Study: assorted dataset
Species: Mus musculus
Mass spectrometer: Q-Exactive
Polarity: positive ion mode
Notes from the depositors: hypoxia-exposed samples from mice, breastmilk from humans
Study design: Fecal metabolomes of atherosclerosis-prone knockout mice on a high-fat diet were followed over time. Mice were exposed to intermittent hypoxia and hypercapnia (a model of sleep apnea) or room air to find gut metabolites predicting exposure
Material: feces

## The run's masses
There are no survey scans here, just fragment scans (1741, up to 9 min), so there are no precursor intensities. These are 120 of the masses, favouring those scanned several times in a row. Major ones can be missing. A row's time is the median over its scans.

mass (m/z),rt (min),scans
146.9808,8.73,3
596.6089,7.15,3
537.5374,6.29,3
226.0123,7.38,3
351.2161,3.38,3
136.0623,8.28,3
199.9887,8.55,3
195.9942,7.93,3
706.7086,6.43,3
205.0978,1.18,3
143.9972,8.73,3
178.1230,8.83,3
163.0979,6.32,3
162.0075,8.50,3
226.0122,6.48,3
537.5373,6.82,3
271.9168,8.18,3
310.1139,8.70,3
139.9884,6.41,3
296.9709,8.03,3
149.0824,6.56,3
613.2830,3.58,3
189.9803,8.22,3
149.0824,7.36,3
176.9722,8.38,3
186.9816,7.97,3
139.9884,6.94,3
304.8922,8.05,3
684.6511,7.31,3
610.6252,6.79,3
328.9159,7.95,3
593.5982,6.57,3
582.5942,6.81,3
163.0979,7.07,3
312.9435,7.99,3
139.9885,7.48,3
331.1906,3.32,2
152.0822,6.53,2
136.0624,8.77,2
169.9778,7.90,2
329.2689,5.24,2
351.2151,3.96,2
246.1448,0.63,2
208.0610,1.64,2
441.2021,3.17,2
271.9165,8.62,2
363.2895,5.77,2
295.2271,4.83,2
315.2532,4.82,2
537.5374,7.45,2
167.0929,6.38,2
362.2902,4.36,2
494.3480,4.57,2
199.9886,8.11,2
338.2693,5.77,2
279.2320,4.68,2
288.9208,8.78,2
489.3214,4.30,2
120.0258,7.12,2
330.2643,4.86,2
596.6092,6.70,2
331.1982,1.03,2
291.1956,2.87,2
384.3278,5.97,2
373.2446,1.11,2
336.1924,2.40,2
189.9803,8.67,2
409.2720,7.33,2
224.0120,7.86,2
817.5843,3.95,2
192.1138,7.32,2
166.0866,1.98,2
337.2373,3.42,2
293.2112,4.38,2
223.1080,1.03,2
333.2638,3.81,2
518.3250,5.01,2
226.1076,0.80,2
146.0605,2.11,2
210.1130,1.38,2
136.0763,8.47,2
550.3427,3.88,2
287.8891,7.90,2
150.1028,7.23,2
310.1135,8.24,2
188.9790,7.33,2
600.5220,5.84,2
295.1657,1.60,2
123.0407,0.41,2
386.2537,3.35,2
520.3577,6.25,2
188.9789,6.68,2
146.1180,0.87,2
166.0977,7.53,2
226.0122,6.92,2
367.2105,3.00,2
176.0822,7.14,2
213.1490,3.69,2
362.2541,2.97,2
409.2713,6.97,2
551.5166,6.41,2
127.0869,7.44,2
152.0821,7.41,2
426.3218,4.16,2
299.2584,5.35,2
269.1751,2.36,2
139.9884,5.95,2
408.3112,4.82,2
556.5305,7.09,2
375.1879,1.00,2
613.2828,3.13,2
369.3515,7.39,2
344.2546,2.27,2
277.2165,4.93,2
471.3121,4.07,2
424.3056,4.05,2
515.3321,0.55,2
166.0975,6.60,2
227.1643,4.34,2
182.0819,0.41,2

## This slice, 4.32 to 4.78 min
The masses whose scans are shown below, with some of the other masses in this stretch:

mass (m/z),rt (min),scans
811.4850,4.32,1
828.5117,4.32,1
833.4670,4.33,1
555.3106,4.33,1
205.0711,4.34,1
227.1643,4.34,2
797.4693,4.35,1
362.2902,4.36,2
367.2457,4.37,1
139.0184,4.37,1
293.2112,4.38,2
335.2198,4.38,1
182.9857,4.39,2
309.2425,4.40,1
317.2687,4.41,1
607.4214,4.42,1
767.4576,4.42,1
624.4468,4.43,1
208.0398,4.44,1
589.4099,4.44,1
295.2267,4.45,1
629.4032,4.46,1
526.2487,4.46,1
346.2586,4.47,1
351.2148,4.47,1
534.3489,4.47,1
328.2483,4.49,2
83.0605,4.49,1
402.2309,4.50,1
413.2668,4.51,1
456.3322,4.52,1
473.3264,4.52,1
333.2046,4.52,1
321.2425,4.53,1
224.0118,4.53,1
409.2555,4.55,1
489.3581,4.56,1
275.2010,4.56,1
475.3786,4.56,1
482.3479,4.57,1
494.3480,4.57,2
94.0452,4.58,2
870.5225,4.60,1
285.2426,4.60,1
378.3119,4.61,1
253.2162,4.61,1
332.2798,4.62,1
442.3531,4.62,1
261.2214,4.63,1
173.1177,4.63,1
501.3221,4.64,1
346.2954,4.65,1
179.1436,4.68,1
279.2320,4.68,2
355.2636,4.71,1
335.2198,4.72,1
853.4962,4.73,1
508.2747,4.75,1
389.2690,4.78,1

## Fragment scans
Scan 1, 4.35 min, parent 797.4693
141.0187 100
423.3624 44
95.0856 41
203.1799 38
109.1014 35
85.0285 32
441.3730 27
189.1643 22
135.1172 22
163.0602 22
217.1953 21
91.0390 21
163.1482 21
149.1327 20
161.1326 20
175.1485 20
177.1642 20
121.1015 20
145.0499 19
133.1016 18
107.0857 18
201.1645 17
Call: [M+H]+ of C42H68O14; a weak lead is Soyasaponin III, CC1(C)CC(O)C2(C)CCC3(C)C(=CCC4C5(C)CCC(OC6OC(C(=O)O)C(O)C(O)C6OC6OC(CO)C(O)C(O)C6O)C(C)(CO)C5CCC43C)C2C1 or something close to it.
Annotated peaks: 441.3730 C30H49O2+; 423.3624 C30H47O+; 217.1953 C16H25+; 203.1799 C15H23+; 201.1645 C15H21+; 189.1643 C14H21+; 177.1642 C13H21+; 175.1485 C13H19+; 163.1482 C12H19+; 163.0602 C6H11O5+; 161.1326 C12H17+; 149.1327 C11H17+; 145.0499 C6H9O4+; 141.0187 C6H5O4+; 135.1172 C10H15+; 133.1016 C10H13+; 121.1015 C9H13+; 109.1014 C8H13+; 107.0857 C8H11+; 95.0856 C7H11+; 91.0390 C3H7O3+; 85.0285 C4H5O2+
Chance of each structure for C42H68O14 [M+H]+: Soyasaponin III, CC1(C)CC(O)C2(C)CCC3(C)C(=CCC4C5(C)CCC(OC6OC(C(=O)O)C(O)C(O)C6OC6OC(CO)C(O)C(O)C6O)C(C)(CO)C5CCC43C)C2C1 0.29; none of these 0.71

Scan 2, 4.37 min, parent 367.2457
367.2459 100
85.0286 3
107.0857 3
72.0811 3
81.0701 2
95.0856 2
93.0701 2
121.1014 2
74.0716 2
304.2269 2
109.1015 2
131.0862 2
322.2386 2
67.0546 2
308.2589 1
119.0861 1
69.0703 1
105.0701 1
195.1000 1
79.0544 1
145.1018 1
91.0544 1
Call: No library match. Formula candidates: C17H31N6O3+ 0.21. By mass alone: 145.1018 C11H13+, 131.0862 C10H11+, 121.1014 C9H13+, 119.0861 C9H11+, 109.1015 C8H13+, 107.0857 C8H11+, 105.0701 C8H9+, 95.0856 C7H11+, 93.0701 C7H9+, 91.0544 C7H7+, 85.0286 C4H5O2+, 81.0701 C6H9+, 79.0544 C6H7+, 74.0716 C2H8N3+, 72.0811 C4H10N+, 69.0703 C5H9+, 67.0546 C5H7+. Often a marker: 91.0544 (benzyl or tropylium); isomers are possible.

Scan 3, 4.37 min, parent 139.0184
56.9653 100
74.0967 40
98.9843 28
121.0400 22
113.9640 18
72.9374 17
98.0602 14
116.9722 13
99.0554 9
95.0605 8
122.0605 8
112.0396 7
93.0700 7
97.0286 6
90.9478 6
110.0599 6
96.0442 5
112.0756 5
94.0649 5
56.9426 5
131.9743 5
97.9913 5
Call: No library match. Formula: undetermined.

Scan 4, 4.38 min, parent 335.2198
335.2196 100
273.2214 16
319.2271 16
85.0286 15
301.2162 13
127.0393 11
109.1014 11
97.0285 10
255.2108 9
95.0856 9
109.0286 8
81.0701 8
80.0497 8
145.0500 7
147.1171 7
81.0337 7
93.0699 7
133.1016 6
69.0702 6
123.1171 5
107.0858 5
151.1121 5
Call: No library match. Formula: undetermined. By mass alone: 151.1121 C10H15O+, 145.0500 C6H9O4+, 133.1016 C10H13+, 127.0393 C6H7O3+, 123.1171 C9H15+, 109.1014 C8H13+, 109.0286 C6H5O2+, 107.0858 C8H11+, 97.0285 C5H5O2+, 95.0856 C7H11+, 93.0699 C7H9+, 85.0286 C4H5O2+, 81.0701 C6H9+, 81.0337 C5H5O+, 80.0497 C5H6N+, 69.0702 C5H9+.

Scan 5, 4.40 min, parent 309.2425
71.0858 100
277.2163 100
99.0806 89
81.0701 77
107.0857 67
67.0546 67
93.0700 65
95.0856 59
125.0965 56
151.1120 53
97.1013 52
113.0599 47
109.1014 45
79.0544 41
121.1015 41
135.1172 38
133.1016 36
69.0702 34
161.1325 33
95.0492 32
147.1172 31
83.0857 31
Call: Tentatively the lipid FA 18:3;O methyl ester (C19H32O3, [M+H]+).
Annotated peaks: 277.2163 C18H29O2+ loss of CH4O; 161.1325 C12H17+; 151.1120 C10H15O+; 147.1172 C11H15+; 135.1172 C10H15+; 133.1016 C10H13+; 125.0965 C8H13O+; 121.1015 C9H13+; 113.0599 C6H9O2+; 109.1014 C8H13+; 107.0857 C8H11+; 99.0806 C6H11O+; 97.1013 C7H13+; 95.0856 C7H11+; 95.0492 C6H7O+; 93.0700 C7H9+; 83.0857 C6H11+; 81.0701 C6H9+; 79.0544 C6H7+; 71.0858 C5H11+; 69.0702 C5H9+; 67.0546 C5H7+

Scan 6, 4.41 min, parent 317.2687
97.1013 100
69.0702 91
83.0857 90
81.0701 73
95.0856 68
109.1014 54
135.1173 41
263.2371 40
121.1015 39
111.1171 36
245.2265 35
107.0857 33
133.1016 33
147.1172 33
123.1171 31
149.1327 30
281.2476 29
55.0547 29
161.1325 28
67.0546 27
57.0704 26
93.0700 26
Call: [M+H]+ of C18H36O4; probably 9,10-Dihydroxystearic acid, CCCCCCCCC(O)C(O)CCCCCCCC(=O)O or a near isomer. Likely class: Fatty Acyls.
Annotated peaks: 281.2476 C18H33O2+ loss of 2 H2O; 263.2371 C18H31O+ loss of 3 H2O; 245.2265 C18H29+; 161.1325 C12H17+; 149.1327 C11H17+; 147.1172 C11H15+; 135.1173 C10H15+; 133.1016 C10H13+; 123.1171 C9H15+; 121.1015 C9H13+; 111.1171 C8H15+; 109.1014 C8H13+; 107.0857 C8H11+; 97.1013 C7H13+; 95.0856 C7H11+; 93.0700 C7H9+; 83.0857 C6H11+; 81.0701 C6H9+; 69.0702 C5H9+; 67.0546 C5H7+; 57.0704 C4H9+; 55.0547 C4H7+

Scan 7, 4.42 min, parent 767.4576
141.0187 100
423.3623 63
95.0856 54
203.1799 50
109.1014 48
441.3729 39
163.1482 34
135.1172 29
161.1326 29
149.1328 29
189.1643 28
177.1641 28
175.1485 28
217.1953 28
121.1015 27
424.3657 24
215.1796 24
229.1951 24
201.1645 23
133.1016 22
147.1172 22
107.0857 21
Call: [M+H]+ of C41H66O13; probably Soyasaponin IV, CC1(C)CC(O)C2(C)CCC3(C)C(=CCC4C5(C)CCC(OC6OC(C(=O)O)C(O)C(O)C6OC6OCC(O)C(O)C6O)C(C)(CO)C5CCC43C)C2C1 or a near isomer. Likely class: Prenol lipids.
Annotated peaks: 441.3729 C30H49O2+; 423.3623 C30H47O+; 229.1951 C17H25+; 217.1953 C16H25+; 215.1796 C16H23+; 203.1799 C15H23+; 201.1645 C15H21+; 189.1643 C14H21+; 177.1641 C13H21+; 175.1485 C13H19+; 163.1482 C12H19+; 161.1326 C12H17+; 149.1328 C11H17+; 147.1172 C11H15+; 141.0187 C6H5O4+; 135.1172 C10H15+; 133.1016 C10H13+; 121.1015 C9H13+; 109.1014 C8H13+; 107.0857 C8H11+; 95.0856 C7H11+
Chance of each structure for C41H66O13 [M+H]+: Soyasaponin IV, CC1(C)CC(O)C2(C)CCC3(C)C(=CCC4C5(C)CCC(OC6OC(C(=O)O)C(O)C(O)C6OC6OCC(O)C(O)C6O)C(C)(CO)C5CCC43C)C2C1 0.18; none of these 0.82

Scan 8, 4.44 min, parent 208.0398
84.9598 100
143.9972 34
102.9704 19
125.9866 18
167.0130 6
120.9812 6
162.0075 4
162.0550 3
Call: Likely calcium adduct ion: CaC7H10N3O2+.

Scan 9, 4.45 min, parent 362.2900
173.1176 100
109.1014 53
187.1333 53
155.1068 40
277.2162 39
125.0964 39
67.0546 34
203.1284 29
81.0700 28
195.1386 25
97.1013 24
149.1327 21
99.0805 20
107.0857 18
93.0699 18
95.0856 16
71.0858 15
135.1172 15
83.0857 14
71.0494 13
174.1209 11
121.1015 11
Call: C19H40NO5+; most likely C19H36O5 as [M+NH4]+. No structure assigned. Likely class: Fatty Acyls.
Annotated peaks: 277.2162 C18H29O2+; 203.1284 C10H19O4+; 195.1386 C12H19O2+; 187.1333 C10H19O3+; 173.1176 C9H17O3+; 155.1068 C9H15O2+; 149.1327 C11H17+; 135.1172 C10H15+; 125.0964 C8H13O+; 121.1015 C9H13+; 109.1014 C8H13+; 107.0857 C8H11+; 99.0805 C6H11O+; 97.1013 C7H13+; 95.0856 C7H11+; 93.0699 C7H9+; 83.0857 C6H11+; 81.0700 C6H9+; 71.0858 C5H11+; 71.0494 C4H7O+; 67.0546 C5H7+

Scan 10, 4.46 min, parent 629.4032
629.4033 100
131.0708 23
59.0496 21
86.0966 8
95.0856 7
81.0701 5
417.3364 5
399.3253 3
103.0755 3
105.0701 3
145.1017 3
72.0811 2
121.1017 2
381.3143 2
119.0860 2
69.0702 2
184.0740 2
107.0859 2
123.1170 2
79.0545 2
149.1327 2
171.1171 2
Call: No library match. Formula: undetermined. By mass alone: 171.1171 C13H15+, 149.1327 C11H17+, 145.1017 C11H13+, 131.0708 C6H11O3+, 123.1170 C9H15+, 121.1017 C9H13+, 119.0860 C9H11+, 107.0859 C8H11+, 105.0701 C8H9+, 103.0755 C5H11O2+, 95.0856 C7H11+, 86.0966 C5H12N+, 81.0701 C6H9+, 79.0545 C6H7+, 72.0811 C4H10N+, 69.0702 C5H9+, 59.0496 C3H7O+.

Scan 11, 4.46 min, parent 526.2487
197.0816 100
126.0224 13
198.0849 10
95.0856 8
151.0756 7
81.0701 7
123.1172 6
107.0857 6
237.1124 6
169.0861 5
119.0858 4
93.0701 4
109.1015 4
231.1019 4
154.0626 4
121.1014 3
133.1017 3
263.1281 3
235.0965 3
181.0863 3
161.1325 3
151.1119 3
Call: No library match. Formula: undetermined. By mass alone: 123.1172 C9H15+, 107.0857 C8H11+, 95.0856 C7H11+, 81.0701 C6H9+.

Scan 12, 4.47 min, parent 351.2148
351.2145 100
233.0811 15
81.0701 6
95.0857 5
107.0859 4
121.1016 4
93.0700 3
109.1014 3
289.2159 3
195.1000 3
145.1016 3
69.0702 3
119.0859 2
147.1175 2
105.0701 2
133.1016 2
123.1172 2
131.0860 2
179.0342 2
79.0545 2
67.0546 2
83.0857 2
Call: Best ion formula, uncertain: C18H32NaO5+.
Annotated peaks: 351.2145 precursor; 195.1000 C9H16NaO3+; 147.1175 C11H15+; 145.1016 C11H13+; 133.1016 C10H13+; 131.0860 C10H11+; 123.1172 C9H15+; 121.1016 C9H13+; 119.0859 C9H11+; 109.1014 C8H13+; 107.0859 C8H11+; 105.0701 C8H9+; 95.0857 C7H11+; 93.0700 C7H9+; 83.0857 C6H11+; 81.0701 C6H9+; 79.0545 C6H7+; 69.0702 C5H9+; 67.0546 C5H7+

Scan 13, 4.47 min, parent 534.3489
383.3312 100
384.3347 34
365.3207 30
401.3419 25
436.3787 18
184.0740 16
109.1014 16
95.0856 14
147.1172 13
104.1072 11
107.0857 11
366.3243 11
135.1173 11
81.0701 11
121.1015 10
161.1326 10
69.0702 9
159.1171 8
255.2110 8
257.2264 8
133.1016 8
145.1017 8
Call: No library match. Formula: undetermined. By mass alone: 161.1326 C12H17+, 159.1171 C12H15+, 147.1172 C11H15+, 145.1017 C11H13+, 135.1173 C10H15+, 133.1016 C10H13+, 121.1015 C9H13+, 109.1014 C8H13+, 107.0857 C8H11+, 104.1072 C5H14NO+, 95.0856 C7H11+, 81.0701 C6H9+, 69.0702 C5H9+.

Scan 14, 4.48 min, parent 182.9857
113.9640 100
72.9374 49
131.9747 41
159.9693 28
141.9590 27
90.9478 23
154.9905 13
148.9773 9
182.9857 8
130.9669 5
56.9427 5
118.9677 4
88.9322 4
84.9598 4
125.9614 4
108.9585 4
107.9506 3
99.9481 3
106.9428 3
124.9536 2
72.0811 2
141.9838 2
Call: Reads as inorganic or metal-containing ion.

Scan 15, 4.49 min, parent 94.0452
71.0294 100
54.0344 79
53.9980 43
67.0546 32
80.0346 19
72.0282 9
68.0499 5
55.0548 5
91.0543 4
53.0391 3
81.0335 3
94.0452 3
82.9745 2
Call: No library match. Formula: undetermined.

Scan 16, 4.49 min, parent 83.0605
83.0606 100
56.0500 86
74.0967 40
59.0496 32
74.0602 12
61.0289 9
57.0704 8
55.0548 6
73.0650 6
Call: [M+H]+ of C4H6N2; best candidate, uncertain: Fomepizole, Cc1cn[nH]c1.

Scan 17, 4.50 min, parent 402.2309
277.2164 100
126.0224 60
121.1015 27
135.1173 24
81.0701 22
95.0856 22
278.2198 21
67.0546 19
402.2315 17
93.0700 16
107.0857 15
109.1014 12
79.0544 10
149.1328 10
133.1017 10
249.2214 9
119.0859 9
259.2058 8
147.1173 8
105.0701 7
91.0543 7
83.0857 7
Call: Tentatively the lipid FA 18:3;O amide of taurine (C20H35NO5S, [M+H]+).
Annotated peaks: 402.2315 precursor; 277.2164 C18H29O2+; 259.2058 C18H27O+; 249.2214 C17H29O+; 149.1328 C11H17+; 147.1173 C11H15+; 135.1173 C10H15+; 133.1017 C10H13+; 126.0224 C2H8NO3S+; 121.1015 C9H13+; 119.0859 C9H11+; 109.1014 C8H13+; 107.0857 C8H11+; 105.0701 C8H9+; 95.0856 C7H11+; 93.0700 C7H9+; 91.0543 C7H7+; 83.0857 C6H11+; 81.0701 C6H9+; 79.0544 C6H7+; 67.0546 C5H7+

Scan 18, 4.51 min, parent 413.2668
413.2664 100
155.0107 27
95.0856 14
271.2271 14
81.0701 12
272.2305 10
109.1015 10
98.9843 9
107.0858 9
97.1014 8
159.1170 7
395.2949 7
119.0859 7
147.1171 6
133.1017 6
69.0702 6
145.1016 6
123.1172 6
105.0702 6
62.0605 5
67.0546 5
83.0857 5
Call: Best ion formula, uncertain: C24H38NaO4+. A better scan would help confirm this.
Annotated peaks: 413.2664 precursor; 271.2271 C16H31O3+; 159.1170 C12H15+; 147.1171 C11H15+; 145.1016 C11H13+; 133.1017 C10H13+; 123.1172 C9H15+; 119.0859 C9H11+; 109.1015 C8H13+; 107.0858 C8H11+; 105.0702 C8H9+; 97.1014 C7H13+; 95.0856 C7H11+; 83.0857 C6H11+; 81.0701 C6H9+; 69.0702 C5H9+; 67.0546 C5H7+
Chance of each structure for C24H38O4 [M+Na]+: Apocholic acid, CC(CCC(=O)O)C1CCC2=C3CCC4CC(O)CCC4(C)C3CC(O)C21C 0.08; CC(CCC(=O)O)C1CCC2C3CC(=O)C4CC(O)CCC4(C)C3CCC12C 0.07; 3beta,19-Dihydroxychol-5-en-24-oic Acid, CC(CCC(=O)O)C1CCC2C3CC=C4CC(O)CCC4(CO)C3CCC12C 0.04; none of these 0.81

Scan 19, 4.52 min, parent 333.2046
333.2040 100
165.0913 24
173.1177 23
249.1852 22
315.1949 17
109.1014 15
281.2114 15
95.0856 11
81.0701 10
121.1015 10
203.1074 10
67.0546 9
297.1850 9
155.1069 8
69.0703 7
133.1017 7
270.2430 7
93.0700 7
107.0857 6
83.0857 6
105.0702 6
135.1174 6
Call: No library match. Formula: undetermined. Mass differences fit H2O to 315.1949, 2 H2O to 297.1850. By mass alone: 173.1177 C9H17O3+, 155.1069 C9H15O2+, 135.1174 C10H15+, 133.1017 C10H13+, 121.1015 C9H13+, 109.1014 C8H13+, 107.0857 C8H11+, 105.0702 C8H9+, 95.0856 C7H11+, 93.0700 C7H9+, 83.0857 C6H11+, 81.0701 C6H9+, 69.0703 C5H9+, 67.0546 C5H7+.

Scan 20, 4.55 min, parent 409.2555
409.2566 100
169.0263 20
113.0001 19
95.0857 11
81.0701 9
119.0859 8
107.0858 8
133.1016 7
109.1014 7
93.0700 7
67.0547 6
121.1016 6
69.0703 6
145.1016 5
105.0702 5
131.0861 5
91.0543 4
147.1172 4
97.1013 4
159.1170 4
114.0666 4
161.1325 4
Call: C21H38NaO6+; most likely C21H38O6 as [M+Na]+. No structure assigned. This ion alone may not settle the call.
Annotated peaks: 409.2566 precursor; 161.1325 C12H17+; 159.1170 C12H15+; 147.1172 C11H15+; 145.1016 C11H13+; 133.1016 C10H13+; 131.0861 C10H11+; 121.1016 C9H13+; 119.0859 C9H11+; 109.1014 C8H13+; 107.0858 C8H11+; 105.0702 C8H9+; 97.1013 C7H13+; 95.0857 C7H11+; 93.0700 C7H9+; 91.0543 C7H7+; 81.0701 C6H9+; 69.0703 C5H9+; 67.0547 C5H7+

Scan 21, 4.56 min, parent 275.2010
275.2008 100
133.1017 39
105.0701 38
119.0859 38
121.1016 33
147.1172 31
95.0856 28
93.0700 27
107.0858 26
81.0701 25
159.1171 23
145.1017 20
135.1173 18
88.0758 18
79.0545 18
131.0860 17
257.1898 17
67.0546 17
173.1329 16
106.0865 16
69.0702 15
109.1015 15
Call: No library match. Formula: undetermined. Mass differences fit H2O to 257.1898. By mass alone: 173.1329 C13H17+, 159.1171 C12H15+, 147.1172 C11H15+, 145.1017 C11H13+, 135.1173 C10H15+, 133.1017 C10H13+, 131.0860 C10H11+, 121.1016 C9H13+, 119.0859 C9H11+, 109.1015 C8H13+, 107.0858 C8H11+, 105.0701 C8H9+, 95.0856 C7H11+, 93.0700 C7H9+, 81.0701 C6H9+, 79.0545 C6H7+, 69.0702 C5H9+, 67.0546 C5H7+.

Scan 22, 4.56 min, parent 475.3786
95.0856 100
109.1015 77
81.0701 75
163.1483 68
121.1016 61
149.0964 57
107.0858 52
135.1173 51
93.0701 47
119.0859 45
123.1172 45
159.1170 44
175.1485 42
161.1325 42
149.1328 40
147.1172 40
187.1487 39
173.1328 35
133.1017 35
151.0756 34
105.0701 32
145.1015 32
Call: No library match. Formula: undetermined. By mass alone: 173.1328 C13H17+, 163.1483 C12H19+, 161.1325 C12H17+, 159.1170 C12H15+, 149.1328 C11H17+, 149.0964 C10H13O+, 147.1172 C11H15+, 145.1015 C11H13+, 135.1173 C10H15+, 133.1017 C10H13+, 123.1172 C9H15+, 121.1016 C9H13+, 119.0859 C9H11+, 109.1015 C8H13+, 107.0858 C8H11+, 105.0701 C8H9+, 95.0856 C7H11+, 93.0701 C7H9+, 81.0701 C6H9+.

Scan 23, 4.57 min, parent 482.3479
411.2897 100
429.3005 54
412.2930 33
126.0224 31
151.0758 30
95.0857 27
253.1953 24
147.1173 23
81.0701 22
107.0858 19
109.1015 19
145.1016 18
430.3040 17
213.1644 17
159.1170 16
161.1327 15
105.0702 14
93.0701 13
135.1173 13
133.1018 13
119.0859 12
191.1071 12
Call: Best ion formula, uncertain: C27H48NO6+. Likely class: Steroids and steroid derivatives.
Annotated peaks: 429.3005 C27H41O4+ loss of 2 H2O + NH3; 411.2897 C27H39O3+; 253.1953 C19H25+; 213.1644 C16H21+; 191.1071 C12H15O2+; 161.1327 C12H17+; 159.1170 C12H15+; 151.0758 C9H11O2+; 147.1173 C11H15+; 145.1016 C11H13+; 135.1173 C10H15+; 133.1018 C10H13+; 119.0859 C9H11+; 109.1015 C8H13+; 107.0858 C8H11+; 105.0702 C8H9+; 95.0857 C7H11+; 93.0701 C7H9+; 81.0701 C6H9+

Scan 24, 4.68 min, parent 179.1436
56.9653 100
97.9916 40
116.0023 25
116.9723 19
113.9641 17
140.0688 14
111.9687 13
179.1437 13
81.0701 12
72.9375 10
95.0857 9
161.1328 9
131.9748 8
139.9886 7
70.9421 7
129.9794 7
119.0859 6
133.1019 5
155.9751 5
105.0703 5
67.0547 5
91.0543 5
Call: Best ion formula, uncertain: C12H19O+. Possibly formed in the source. Some main peaks are unassigned, so the spectrum may be mixed.

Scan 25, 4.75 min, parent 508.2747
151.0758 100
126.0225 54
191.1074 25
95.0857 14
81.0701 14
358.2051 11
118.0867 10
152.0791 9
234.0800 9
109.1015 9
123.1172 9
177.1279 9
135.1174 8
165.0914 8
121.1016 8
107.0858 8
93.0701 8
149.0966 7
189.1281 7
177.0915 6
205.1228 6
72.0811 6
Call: C27H42NO6S+; most likely C27H41NO6S as [M+H]+. No structure assigned. Likely class: Prenol lipids.
Annotated peaks: 358.2051 C18H32NO4S+; 234.0800 C9H16NO4S+; 205.1228 C13H17O2+; 191.1074 C12H15O2+; 189.1281 C13H17O+; 177.1279 C12H17O+; 177.0915 C11H13O2+; 165.0914 C10H13O2+; 151.0758 C9H11O2+; 149.0966 C10H13O+; 135.1174 C10H15+; 126.0225 C2H8NO3S+; 123.1172 C9H15+; 121.1016 C9H13+; 118.0867 C5H12NO2+; 109.1015 C8H13+; 107.0858 C8H11+; 95.0857 C7H11+; 93.0701 C7H9+; 81.0701 C6H9+; 72.0811 C4H10N+
Chance of each structure for C27H41NO6S [M+H]+: CC(=CCCC1(C)CCc2cc(O)c(C)c(C)c2O1)CCC=C(C)CCC(=O)NCCS(=O)(=O)O (in silico) 0.21; none of these 0.79

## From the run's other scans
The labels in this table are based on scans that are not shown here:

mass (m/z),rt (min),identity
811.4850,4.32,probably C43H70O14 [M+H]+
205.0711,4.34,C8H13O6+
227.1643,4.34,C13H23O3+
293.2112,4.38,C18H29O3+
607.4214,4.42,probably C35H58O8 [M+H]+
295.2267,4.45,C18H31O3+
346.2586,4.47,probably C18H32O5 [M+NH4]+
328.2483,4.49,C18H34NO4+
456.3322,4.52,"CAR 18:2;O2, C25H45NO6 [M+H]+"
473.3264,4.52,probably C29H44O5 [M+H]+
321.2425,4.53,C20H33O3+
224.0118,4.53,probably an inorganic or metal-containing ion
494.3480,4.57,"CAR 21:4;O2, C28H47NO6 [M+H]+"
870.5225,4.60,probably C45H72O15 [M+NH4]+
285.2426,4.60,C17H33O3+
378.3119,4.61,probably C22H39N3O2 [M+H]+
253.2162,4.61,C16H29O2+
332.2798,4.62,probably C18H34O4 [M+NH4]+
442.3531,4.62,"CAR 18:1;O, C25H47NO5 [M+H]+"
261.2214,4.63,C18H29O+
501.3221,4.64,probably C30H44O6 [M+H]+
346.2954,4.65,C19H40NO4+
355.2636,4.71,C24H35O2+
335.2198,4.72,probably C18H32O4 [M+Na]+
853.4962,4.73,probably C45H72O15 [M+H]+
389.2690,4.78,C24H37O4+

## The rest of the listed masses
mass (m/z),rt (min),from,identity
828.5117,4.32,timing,probably [M+NH4]+ of the molecule that gives 811.4850 (C43H70O14)
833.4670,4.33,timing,probably [M+Na]+ of the molecule that gives 811.4850 (C43H70O14)
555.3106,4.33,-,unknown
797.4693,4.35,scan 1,"tentatively Soyasaponin III or an isomer, C42H68O14 [M+H]+"
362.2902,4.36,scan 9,probably C19H36O5 [M+NH4]+
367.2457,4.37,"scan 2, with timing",probably [M+Na]+ of the molecule that gives 362.2902 (C19H36O5)
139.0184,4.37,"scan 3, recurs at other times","unknown (perhaps background, or a peak's tail)"
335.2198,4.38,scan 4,unknown
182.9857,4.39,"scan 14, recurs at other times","probably an inorganic or metal-containing ion (perhaps background, or a peak's tail)"
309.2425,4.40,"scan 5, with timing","tentatively FA 18:3;O methyl ester, C19H32O3 [M+H]+, though it may just be [M+H-2H2O]+ of the molecule that gives 362.2902 (C19H36O5)"
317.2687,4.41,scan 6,"likely 9,10-Dihydroxystearic acid or an isomer, C18H36O4 [M+H]+"
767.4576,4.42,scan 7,"likely Soyasaponin IV or an isomer, C41H66O13 [M+H]+"
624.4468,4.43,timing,probably [M+NH4]+ of the molecule that gives 607.4214 (C35H58O8)
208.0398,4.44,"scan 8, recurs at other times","probably a calcium adduct ion (perhaps background, or a peak's tail)"
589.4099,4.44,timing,probably [M+H-H2O]+ of the molecule that gives 607.4214 (C35H58O8)
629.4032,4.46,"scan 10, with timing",probably [M+Na]+ of the molecule that gives 607.4214 (C35H58O8)
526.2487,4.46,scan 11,unknown
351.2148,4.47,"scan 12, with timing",probably [M+Na]+ of the molecule that gives 346.2586 (C18H32O5)
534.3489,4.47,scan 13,unknown
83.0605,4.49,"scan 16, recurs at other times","tentatively Fomepizole, C4H6N2 [M+H]+ (perhaps background, or a peak's tail)"
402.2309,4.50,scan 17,"tentatively FA 18:3;O amide of taurine, C20H35NO5S [M+H]+"
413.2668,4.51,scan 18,tentatively C24H38NaO4+
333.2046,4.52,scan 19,unknown
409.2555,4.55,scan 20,probably C21H38O6 [M+Na]+
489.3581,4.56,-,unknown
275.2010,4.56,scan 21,unknown
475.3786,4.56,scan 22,unknown
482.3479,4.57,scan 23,tentatively C27H48NO6+
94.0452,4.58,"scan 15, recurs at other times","unknown (perhaps background, or a peak's tail)"
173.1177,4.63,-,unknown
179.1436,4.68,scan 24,tentatively C12H19O+ (the spectrum may be mixed)
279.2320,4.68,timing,probably [M+H-2H2O]+ of the molecule that gives 332.2798 (C18H34O4)
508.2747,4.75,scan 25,probably C27H41NO6S [M+H]+

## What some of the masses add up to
- At 4.32 min, 3 masses probably come from one molecule, C43H70O14: 811.4850 [M+H]+, 833.4670 [M+Na]+ and 828.5117 [M+NH4]+.
- At 4.36 min, 2 masses probably come from one molecule, C19H36O5: 362.2902 [M+NH4]+ and 367.2457 [M+Na]+.
- At 4.42 min, 4 masses probably come from one molecule, C35H58O8: 607.4214 [M+H]+, 629.4032 [M+Na]+, 624.4468 [M+NH4]+ and 589.4099 [M+H-H2O]+.
- At 4.47 min, 2 masses probably come from one molecule, C18H32O5: 346.2586 [M+NH4]+ and 351.2148 [M+Na]+.
- At 4.62 min, 2 masses probably come from one molecule, C18H34O4: 332.2798 [M+NH4]+ and 279.2320 [M+H-2H2O]+.